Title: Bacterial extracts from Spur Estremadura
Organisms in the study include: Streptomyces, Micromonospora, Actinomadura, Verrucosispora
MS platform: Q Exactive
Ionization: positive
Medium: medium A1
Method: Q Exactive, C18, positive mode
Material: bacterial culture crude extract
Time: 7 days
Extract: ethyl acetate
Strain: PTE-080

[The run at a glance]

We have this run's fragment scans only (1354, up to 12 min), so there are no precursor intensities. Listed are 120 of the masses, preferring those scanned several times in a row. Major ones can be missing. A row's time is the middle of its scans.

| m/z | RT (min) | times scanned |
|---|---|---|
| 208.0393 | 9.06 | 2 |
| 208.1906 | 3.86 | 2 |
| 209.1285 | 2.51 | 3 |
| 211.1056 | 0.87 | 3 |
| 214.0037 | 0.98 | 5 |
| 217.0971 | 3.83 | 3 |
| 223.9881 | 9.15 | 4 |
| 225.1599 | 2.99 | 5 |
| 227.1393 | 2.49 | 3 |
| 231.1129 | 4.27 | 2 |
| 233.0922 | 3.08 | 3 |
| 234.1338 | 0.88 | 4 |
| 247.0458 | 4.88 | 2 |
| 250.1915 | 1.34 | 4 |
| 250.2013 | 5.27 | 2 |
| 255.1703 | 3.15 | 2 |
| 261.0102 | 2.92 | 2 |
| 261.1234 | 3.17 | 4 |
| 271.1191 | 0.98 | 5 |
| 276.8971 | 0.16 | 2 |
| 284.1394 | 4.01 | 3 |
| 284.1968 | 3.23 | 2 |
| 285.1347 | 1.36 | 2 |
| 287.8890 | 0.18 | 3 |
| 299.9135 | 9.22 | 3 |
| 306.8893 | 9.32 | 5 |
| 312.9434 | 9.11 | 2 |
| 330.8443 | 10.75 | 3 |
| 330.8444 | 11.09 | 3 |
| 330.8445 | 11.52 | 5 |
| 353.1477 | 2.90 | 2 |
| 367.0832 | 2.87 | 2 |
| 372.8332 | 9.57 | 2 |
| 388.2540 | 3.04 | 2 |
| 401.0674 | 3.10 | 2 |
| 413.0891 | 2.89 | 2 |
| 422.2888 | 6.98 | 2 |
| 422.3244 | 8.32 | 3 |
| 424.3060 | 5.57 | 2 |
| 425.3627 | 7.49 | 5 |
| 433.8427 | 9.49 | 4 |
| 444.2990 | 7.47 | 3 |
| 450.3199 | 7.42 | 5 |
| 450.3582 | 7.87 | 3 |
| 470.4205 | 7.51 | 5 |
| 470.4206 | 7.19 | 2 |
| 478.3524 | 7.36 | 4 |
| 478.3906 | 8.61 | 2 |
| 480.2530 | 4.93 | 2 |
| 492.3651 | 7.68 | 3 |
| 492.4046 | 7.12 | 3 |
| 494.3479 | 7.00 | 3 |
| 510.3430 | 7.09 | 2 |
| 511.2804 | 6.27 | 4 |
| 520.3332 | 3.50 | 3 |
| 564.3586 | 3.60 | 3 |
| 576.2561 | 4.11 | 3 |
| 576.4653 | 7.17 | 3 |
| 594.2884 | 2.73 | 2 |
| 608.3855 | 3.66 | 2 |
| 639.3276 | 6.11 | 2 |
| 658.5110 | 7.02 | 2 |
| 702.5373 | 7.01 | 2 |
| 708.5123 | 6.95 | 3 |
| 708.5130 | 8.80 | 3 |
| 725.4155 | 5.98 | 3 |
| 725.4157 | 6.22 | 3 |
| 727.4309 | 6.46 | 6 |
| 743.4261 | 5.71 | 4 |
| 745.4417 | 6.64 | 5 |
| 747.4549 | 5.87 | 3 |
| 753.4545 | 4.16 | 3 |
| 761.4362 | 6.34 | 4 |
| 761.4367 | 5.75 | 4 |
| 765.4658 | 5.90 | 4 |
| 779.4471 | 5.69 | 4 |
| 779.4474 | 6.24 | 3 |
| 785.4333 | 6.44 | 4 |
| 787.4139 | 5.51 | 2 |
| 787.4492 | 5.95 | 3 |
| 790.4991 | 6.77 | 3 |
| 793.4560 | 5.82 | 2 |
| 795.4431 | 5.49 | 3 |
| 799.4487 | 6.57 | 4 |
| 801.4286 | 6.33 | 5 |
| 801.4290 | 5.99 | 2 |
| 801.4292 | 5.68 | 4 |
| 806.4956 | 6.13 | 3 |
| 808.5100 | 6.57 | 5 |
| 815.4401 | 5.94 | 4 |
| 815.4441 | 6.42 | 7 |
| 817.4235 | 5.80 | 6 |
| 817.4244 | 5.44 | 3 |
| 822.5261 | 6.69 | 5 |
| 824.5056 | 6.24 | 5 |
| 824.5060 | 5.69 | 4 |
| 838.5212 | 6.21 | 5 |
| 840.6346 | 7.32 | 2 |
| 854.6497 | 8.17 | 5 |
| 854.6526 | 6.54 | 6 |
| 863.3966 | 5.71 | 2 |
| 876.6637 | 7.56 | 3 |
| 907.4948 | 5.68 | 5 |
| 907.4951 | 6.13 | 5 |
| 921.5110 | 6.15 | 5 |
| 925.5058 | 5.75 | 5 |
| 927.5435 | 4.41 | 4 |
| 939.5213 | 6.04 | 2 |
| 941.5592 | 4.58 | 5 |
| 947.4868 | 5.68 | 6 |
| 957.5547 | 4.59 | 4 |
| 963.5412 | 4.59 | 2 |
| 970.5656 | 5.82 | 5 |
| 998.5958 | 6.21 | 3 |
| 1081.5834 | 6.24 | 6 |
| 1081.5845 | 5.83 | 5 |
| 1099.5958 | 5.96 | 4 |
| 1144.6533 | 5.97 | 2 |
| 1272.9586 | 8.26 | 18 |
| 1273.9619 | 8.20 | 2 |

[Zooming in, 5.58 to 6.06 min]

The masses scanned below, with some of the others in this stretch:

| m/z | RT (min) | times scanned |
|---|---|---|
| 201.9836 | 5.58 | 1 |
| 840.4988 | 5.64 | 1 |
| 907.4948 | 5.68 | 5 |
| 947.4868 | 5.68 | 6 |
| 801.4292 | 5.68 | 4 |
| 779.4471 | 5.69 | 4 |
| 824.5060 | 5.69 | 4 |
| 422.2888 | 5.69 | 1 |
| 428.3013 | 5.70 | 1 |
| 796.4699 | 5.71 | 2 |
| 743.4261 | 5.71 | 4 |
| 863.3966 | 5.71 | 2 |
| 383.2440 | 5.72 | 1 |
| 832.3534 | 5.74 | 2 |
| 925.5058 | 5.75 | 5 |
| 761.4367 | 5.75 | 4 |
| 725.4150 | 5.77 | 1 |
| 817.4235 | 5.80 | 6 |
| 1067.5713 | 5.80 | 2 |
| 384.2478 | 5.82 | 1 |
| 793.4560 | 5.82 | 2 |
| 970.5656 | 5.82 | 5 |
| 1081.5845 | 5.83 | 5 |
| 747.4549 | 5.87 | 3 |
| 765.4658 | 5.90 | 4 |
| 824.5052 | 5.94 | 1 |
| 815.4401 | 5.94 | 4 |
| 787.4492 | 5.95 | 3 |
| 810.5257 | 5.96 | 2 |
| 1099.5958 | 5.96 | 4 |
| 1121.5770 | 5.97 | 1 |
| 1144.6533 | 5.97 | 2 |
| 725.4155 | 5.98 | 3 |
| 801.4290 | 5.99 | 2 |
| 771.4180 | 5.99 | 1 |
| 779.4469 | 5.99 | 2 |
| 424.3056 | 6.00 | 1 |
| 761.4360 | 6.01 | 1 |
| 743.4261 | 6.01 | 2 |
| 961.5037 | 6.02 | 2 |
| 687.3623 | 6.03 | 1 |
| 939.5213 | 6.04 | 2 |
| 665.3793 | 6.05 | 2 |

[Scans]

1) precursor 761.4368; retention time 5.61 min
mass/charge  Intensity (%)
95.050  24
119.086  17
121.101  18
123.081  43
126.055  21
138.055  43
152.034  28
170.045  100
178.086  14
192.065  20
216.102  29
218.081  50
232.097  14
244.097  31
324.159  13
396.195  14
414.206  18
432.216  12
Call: Ion formula C44H61N2O9+; adduct and structure open. Confidence 0.94.
Fragment ions: 95.050 C6H7O+; 119.086 C9H11+; 121.101 C9H13+; 123.081 C8H11O+; 126.055 C6H8NO2+; 138.055 C7H8NO2+; 152.034 C7H6NO3+; 170.045 C7H8NO4+; 178.086 C10H12NO2+; 192.065 C10H10NO3+; 216.102 C13H14NO2+; 218.081 C12H12NO3+; 232.097 C13H14NO3+; 244.097 C14H14NO3+; 324.159 C20H22NO3+; 396.195 C27H26NO2+; 414.206 C27H28NO3+; 432.216 C27H30NO4+

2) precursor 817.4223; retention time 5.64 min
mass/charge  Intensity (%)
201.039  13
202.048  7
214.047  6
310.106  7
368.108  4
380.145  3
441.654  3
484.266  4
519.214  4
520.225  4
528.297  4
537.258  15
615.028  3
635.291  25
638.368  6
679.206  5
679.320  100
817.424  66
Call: Ion C44H62N2NaO11+, likely [M+Na]+ of C44H62N2O11; structure open. Another ion of the same compound would help confirm this. Confidence 0.78.
Fragment ions: 201.039 C8H9O6+; 202.048 C9H9NNaO3+; 214.047 C10H9NNaO3+; 310.106 C16H17NNaO4+; 528.297 C30H42NO7+; 817.424 C44H62N2NaO11+ precursor

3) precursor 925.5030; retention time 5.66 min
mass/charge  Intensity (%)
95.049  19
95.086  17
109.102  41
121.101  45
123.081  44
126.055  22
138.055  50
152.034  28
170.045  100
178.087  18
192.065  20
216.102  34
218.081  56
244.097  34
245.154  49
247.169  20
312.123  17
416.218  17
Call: Ion formula probably C50H73N2O14+. Confidence 0.82.
Fragment ions: 95.049 C6H7O+; 95.086 C7H11+; 109.102 C8H13+; 121.101 C9H13+; 123.081 C8H11O+; 126.055 C6H8NO2+; 138.055 C7H8NO2+; 152.034 C7H6NO3+; 170.045 C7H8NO4+; 178.087 C10H12NO2+; 192.065 C10H10NO3+; 216.102 C13H14NO2+; 218.081 C12H12NO3+; 244.097 C14H14NO3+; 245.154 C16H21O2+; 247.169 C16H23O2+; 312.123 C18H18NO4+; 416.218 C24H32O6+•

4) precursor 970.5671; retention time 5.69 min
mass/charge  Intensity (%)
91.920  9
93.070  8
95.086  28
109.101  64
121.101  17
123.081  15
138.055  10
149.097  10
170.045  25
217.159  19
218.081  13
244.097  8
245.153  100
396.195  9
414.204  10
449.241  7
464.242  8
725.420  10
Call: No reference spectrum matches. No confident formula. Small ions: 149.097 C10H13O+, 123.081 C8H11O+, 121.101 C9H13+, 109.101 C8H13+, 95.086 C7H11+, 93.070 C7H9+.

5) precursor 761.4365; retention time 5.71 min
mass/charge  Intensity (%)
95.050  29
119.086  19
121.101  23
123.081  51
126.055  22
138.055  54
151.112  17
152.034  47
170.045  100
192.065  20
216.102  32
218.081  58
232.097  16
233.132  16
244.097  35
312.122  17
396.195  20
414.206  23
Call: Ion formula C44H61N2O9+; adduct and structure open. Confidence 0.94.
Fragment ions: 95.050 C6H7O+; 119.086 C9H11+; 121.101 C9H13+; 123.081 C8H11O+; 126.055 C6H8NO2+; 138.055 C7H8NO2+; 151.112 C10H15O+; 152.034 C7H6NO3+; 170.045 C7H8NO4+; 192.065 C10H10NO3+; 216.102 C13H14NO2+; 218.081 C12H12NO3+; 232.097 C13H14NO3+; 233.132 C18H17+; 244.097 C14H14NO3+; 312.122 C18H18NO4+; 396.195 C27H26NO2+; 414.206 C27H28NO3+

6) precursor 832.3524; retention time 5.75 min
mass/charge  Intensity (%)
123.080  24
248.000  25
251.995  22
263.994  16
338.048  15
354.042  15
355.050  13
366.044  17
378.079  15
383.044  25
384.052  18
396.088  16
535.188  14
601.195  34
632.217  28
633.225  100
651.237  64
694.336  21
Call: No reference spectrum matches. No confident formula. Small ions: 123.080 C8H11O+.

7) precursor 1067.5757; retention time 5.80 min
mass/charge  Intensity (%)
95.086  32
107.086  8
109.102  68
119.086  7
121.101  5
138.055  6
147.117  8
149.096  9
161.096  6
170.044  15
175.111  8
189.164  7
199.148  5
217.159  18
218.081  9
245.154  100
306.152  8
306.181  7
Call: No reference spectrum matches. No confident formula. Small ions: 149.096 C10H13O+, 147.117 C11H15+, 119.086 C9H11+, 109.102 C8H13+, 107.086 C8H11+, 95.086 C7H11+.

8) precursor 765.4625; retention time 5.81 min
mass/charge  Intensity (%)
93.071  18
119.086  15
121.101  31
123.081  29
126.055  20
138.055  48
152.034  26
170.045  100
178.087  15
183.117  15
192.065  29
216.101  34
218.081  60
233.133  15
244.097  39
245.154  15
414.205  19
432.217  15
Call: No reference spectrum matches. No confident formula. Small ions: 138.055 C7H8NO2+, 126.055 C6H8NO2+, 123.081 C8H11O+, 121.101 C9H13+, 119.086 C9H11+.

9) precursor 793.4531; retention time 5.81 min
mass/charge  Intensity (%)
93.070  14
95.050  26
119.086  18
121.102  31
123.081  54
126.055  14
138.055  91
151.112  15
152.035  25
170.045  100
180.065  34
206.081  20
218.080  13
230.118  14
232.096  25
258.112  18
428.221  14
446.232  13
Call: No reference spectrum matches. No confident formula. Small ions: 126.055 C6H8NO2+, 123.081 C8H11O+, 121.102 C9H13+, 119.086 C9H11+, 95.050 C6H7O+, 93.070 C7H9+.

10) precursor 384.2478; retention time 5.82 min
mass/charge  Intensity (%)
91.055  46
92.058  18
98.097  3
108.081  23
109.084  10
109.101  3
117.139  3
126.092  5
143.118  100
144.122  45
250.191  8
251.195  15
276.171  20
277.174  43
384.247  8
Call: [M+H]+ of C22H30N4O2; best candidate, uncertain: 1-benzyl-3-[6-(benzylcarbamoylamino)hexyl]urea, O=C(NCCCCCCNC(=O)NCc1ccccc1)NCc1ccccc1. The selected precursor is its M+1 isotope peak. Confidence 0.58.

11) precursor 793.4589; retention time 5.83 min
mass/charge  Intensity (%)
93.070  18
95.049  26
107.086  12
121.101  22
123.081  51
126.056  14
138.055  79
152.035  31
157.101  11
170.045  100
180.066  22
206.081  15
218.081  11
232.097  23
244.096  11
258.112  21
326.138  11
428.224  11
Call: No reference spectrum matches. No confident formula. Small ions: 157.101 C12H13+, 138.055 C7H8NO2+, 126.056 C6H8NO2+, 123.081 C8H11O+, 121.101 C9H13+, 107.086 C8H11+, 95.049 C6H7O+, 93.070 C7H9+.

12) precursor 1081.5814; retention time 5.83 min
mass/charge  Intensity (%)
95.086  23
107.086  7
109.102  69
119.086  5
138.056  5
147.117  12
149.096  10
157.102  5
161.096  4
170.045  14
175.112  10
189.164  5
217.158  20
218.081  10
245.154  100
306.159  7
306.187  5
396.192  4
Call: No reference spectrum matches. No confident formula. Small ions: 157.102 C12H13+, 147.117 C11H15+, 138.056 C7H8NO2+, 119.086 C9H11+, 109.102 C8H13+, 107.086 C8H11+, 95.086 C7H11+.

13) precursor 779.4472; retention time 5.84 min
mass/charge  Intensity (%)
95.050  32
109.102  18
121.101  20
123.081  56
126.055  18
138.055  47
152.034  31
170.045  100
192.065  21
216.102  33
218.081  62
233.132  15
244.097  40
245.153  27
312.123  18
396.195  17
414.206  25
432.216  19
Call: [M+H]+ of C44H62N2O10; probably Factumycin, CC=CC=CC1OC(O)(C(CC)C(=O)NCC=CC=C(C)C(OC)C(C)C(O)C(O)C=CC=CC=CC=C(C)C(=O)c2c(O)ccn(C)c2=O)CC(O)C1(C)C or a near isomer. Confidence 0.89.
Ranked candidates for C44H62N2O10 [M+H]+: Factumycin, CC=CC=CC1OC(O)(C(CC)C(=O)NCC=CC=C(C)C(OC)C(C)C(O)C(O)C=CC=CC=CC=C(C)C(=O)c2c(O)ccn(C)c2=O)CC(O)C1(C)C (47%); something else (53%)
Fragment ions: 95.050 C6H7O+; 109.102 C8H13+; 121.101 C9H13+; 123.081 C8H11O+; 126.055 C6H8NO2+; 138.055 C7H8NO2+; 152.034 C7H6NO3+; 170.045 C7H8NO4+; 192.065 C10H10NO3+; 216.102 C13H14NO2+; 218.081 C12H12NO3+; 233.132 C18H17+; 244.097 C14H14NO3+; 245.153 C16H21O2+; 312.123 C18H18NO4+; 396.195 C27H26NO2+; 414.206 C27H28NO3+; 432.216 C27H30NO4+

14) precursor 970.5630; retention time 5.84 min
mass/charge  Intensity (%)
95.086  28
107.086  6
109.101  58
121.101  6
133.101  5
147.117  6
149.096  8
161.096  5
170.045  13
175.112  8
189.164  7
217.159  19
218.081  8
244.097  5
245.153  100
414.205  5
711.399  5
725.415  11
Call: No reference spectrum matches. No confident formula. Small ions: 149.096 C10H13O+, 147.117 C11H15+, 133.101 C10H13+, 121.101 C9H13+, 109.101 C8H13+, 107.086 C8H11+, 95.086 C7H11+.

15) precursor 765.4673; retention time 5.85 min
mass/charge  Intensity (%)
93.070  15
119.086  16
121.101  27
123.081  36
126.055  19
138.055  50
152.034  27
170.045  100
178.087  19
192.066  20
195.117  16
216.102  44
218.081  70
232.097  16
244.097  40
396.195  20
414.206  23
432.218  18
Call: Ion formula probably C44H65N2O9+. Another ion of the same compound would help confirm this. Confidence 0.79.
Fragment ions: 93.070 C7H9+; 119.086 C9H11+; 121.101 C9H13+; 123.081 C8H11O+; 126.055 C6H8NO2+; 138.055 C7H8NO2+; 152.034 C7H6NO3+; 170.045 C7H8NO4+; 178.087 C10H12NO2+; 192.066 C10H10NO3+; 195.117 C15H15+; 216.102 C13H14NO2+; 218.081 C12H12NO3+; 232.097 C13H14NO3+; 244.097 C14H14NO3+; 396.195 C27H26NO2+; 414.206 C27H28NO3+; 432.218 C27H30NO4+

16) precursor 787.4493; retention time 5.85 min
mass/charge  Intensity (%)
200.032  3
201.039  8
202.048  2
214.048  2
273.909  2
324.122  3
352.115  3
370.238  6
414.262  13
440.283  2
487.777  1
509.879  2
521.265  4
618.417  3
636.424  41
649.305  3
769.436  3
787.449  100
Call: Ion formula probably C44H64N2NaO9+. Confidence 0.81.
Fragment ions: 200.032 C9H7NNaO3+; 201.039 C8H9O6+; 202.048 C9H9NNaO3+; 214.048 C10H9NNaO3+; 352.115 C18H19NNaO5+; 370.238 C23H32NO3+; 414.262 C23H37NNaO4+; 618.417 C39H56NO5+; 787.449 C44H64N2NaO9+ precursor

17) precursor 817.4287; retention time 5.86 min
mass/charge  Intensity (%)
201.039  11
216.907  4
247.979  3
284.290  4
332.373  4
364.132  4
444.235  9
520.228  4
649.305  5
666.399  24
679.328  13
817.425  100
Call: Ion formula probably C44H62N2NaO11+. Confidence 0.65.
Ranked candidates for C44H62N2O11 [M+Na]+: Heneicomycin, CC=CC=CC1OC(O)(C(CC)C(=O)NCC=CC=C(C)C(OC)C(C)C2OC(C=CC=CC=C(C)C(=O)c3c(O)ccn(C)c3=O)C(O)C2O)CC(O)C1(C)C (40%); something else (60%)
Fragment ions: 201.039 C8H9O6+; 444.235 C23H35NNaO6+; 679.328 C42H47O8+; 817.425 C44H62N2NaO11+ precursor

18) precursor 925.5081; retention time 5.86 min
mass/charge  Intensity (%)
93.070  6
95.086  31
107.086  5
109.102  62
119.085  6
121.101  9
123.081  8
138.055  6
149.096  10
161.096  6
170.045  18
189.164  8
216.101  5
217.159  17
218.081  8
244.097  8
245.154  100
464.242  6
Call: Ion formula probably C50H73N2O14+. Confidence 0.50.
Fragment ions: 93.070 C7H9+; 95.086 C7H11+; 107.086 C8H11+; 109.102 C8H13+; 119.085 C9H11+; 121.101 C9H13+; 123.081 C8H11O+; 138.055 C7H8NO2+; 149.096 C10H13O+; 161.096 C11H13O+; 170.045 C7H8NO4+; 189.164 C14H21+; 216.101 C13H14NO2+; 217.159 C15H21O+; 218.081 C12H12NO3+; 244.097 C14H14NO3+; 245.154 C16H21O2+; 464.242 C28H34NO5+

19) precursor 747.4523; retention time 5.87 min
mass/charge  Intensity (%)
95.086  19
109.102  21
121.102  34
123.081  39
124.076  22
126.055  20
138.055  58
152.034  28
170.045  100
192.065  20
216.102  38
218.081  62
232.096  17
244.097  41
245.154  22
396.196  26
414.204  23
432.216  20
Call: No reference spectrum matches. No confident formula. Small ions: 138.055 C7H8NO2+, 126.055 C6H8NO2+, 124.076 C7H10NO+, 123.081 C8H11O+, 121.102 C9H13+, 109.102 C8H13+, 95.086 C7H11+.

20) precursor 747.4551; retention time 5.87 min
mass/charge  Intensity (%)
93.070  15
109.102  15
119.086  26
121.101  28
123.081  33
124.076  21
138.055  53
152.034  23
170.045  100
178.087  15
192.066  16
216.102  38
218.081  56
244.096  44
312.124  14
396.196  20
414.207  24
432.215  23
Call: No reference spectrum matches. No confident formula. Small ions: 138.055 C7H8NO2+, 124.076 C7H10NO+, 123.081 C8H11O+, 121.101 C9H13+, 119.086 C9H11+, 109.102 C8H13+, 93.070 C7H9+.

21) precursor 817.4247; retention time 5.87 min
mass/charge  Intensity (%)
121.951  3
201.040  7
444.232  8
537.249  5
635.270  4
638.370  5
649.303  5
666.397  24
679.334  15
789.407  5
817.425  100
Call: Ion formula probably C44H62N2NaO11+. Confidence 0.65.
Ranked candidates for C44H62N2O11 [M+Na]+: Heneicomycin, CC=CC=CC1OC(O)(C(CC)C(=O)NCC=CC=C(C)C(OC)C(C)C2OC(C=CC=CC=C(C)C(=O)c3c(O)ccn(C)c3=O)C(O)C2O)CC(O)C1(C)C (40%); something else (60%)
Fragment ions: 201.040 C8H9O6+; 537.249 C31H37O8+; 638.370 C37H52NO8+; 649.303 C37H45O10+; 789.407 C43H60NNaO11+•; 817.425 C44H62N2NaO11+ precursor

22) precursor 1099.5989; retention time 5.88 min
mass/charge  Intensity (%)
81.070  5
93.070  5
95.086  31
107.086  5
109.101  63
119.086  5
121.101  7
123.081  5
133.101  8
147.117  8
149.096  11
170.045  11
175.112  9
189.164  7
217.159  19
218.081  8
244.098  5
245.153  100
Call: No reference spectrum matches. No confident formula. Small ions: 147.117 C11H15+, 133.101 C10H13+, 123.081 C8H11O+, 121.101 C9H13+, 109.101 C8H13+, 107.086 C8H11+, 95.086 C7H11+.

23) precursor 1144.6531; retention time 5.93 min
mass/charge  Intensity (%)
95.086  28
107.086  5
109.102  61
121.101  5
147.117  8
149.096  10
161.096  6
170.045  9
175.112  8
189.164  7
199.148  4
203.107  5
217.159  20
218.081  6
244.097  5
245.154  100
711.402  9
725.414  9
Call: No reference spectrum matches. No confident formula. Small ions: 149.096 C10H13O+, 147.117 C11H15+, 109.102 C8H13+, 107.086 C8H11+, 95.086 C7H11+.

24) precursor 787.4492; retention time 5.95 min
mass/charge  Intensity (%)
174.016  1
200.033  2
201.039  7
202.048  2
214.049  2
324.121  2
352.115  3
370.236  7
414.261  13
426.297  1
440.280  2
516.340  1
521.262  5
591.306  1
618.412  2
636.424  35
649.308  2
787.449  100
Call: Ion formula probably C44H64N2NaO9+. Confidence 0.81.
Fragment ions: 200.033 C9H7NNaO3+; 201.039 C8H9O6+; 202.048 C9H9NNaO3+; 214.049 C10H9NNaO3+; 324.121 C17H19NNaO4+; 352.115 C18H19NNaO5+; 370.236 C21H33NNaO3+; 414.261 C23H37NNaO4+; 440.280 C27H38NO4+; 521.262 C28H38N2NaO6+; 618.412 C37H57NNaO5+; 649.308 C34H46N2NaO9+; 787.449 C44H64N2NaO9+ precursor

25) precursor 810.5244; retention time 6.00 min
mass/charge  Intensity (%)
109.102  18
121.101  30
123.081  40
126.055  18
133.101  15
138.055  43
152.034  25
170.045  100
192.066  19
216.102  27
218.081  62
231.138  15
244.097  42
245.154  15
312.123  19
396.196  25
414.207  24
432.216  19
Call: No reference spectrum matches. No confident formula. Small ions: 133.101 C10H13+, 126.055 C6H8NO2+, 123.081 C8H11O+, 121.101 C9H13+, 109.102 C8H13+.

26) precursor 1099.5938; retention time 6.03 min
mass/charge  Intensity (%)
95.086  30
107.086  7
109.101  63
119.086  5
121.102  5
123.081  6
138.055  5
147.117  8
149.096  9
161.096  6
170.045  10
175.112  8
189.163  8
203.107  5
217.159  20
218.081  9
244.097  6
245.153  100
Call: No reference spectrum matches. No confident formula. Small ions: 149.096 C10H13O+, 147.117 C11H15+, 138.055 C7H8NO2+, 123.081 C8H11O+, 121.102 C9H13+, 109.101 C8H13+, 107.086 C8H11+, 95.086 C7H11+.

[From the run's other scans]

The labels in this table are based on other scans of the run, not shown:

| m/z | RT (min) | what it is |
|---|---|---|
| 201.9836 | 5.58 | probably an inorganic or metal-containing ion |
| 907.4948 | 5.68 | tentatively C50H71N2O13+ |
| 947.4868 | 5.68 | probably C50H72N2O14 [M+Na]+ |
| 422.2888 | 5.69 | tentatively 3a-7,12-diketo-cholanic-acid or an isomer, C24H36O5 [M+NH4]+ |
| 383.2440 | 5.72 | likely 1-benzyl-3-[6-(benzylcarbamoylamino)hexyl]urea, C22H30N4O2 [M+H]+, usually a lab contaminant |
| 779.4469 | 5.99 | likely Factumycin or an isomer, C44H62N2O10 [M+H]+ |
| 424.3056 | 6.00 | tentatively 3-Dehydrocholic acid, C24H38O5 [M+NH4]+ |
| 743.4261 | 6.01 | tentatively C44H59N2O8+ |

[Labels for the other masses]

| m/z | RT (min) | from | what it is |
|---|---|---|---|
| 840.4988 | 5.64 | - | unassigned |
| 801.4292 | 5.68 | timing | probably [M+Na]+ of the molecule that gives 779.4471 (likely Factumycin or an isomer) |
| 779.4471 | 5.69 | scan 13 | likely Factumycin or an isomer, C44H62N2O10 [M+H]+ |
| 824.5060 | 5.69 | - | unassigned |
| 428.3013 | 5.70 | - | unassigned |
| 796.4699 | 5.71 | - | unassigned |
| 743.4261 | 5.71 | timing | probably [M+H-2H2O]+ of the molecule that gives 779.4471 (likely Factumycin or an isomer) |
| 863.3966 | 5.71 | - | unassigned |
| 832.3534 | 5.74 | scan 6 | unassigned |
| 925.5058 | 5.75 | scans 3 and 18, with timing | probably [M+H]+ of the molecule that gives 947.4868 (C50H72N2O14) |
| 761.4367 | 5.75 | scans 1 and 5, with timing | probably [M+H-H2O]+ of the molecule that gives 779.4471 (likely Factumycin or an isomer) |
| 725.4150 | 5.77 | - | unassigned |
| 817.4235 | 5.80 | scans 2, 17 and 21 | probably C44H62N2O11 [M+Na]+ |
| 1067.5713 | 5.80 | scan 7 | unassigned |
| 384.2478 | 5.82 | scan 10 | perhaps an isotope peak of C22H31N4O2+ |
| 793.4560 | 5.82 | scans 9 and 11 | unassigned |
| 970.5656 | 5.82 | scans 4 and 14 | unassigned |
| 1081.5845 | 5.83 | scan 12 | unassigned |
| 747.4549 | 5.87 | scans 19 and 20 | unassigned |
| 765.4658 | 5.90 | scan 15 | tentatively C44H65N2O9+ |
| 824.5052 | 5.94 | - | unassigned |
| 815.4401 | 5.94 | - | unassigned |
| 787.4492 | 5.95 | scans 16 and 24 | tentatively C44H64N2NaO9+ |
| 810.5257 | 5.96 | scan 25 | unassigned |
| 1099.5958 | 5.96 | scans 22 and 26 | unassigned |
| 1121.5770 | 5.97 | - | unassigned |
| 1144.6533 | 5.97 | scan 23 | unassigned |
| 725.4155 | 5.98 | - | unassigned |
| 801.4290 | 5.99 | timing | probably [M+Na]+ of the molecule that gives 779.4469 (likely Factumycin or an isomer) |
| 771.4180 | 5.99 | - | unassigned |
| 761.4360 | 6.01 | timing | probably [M+H-H2O]+ of the molecule that gives 779.4469 (likely Factumycin or an isomer) |
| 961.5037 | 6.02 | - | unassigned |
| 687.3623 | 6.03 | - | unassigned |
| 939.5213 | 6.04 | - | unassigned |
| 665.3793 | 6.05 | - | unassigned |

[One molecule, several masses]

- At 5.68 min, 2 masses probably come from one molecule, C50H72N2O14: 947.4868 [M+Na]+ and 925.5058 [M+H]+.
- At 5.69 min, 4 masses probably come from one molecule, likely Factumycin or an isomer (C44H62N2O10): 779.4471 [M+H]+, 801.4292 [M+Na]+, 761.4367 [M+H-H2O]+ and 743.4261 [M+H-2H2O]+.
- At 5.99 min, 3 masses probably come from one molecule, likely Factumycin or an isomer (C44H62N2O10): 779.4469 [M+H]+, 801.4290 [M+Na]+ and 761.4360 [M+H-H2O]+.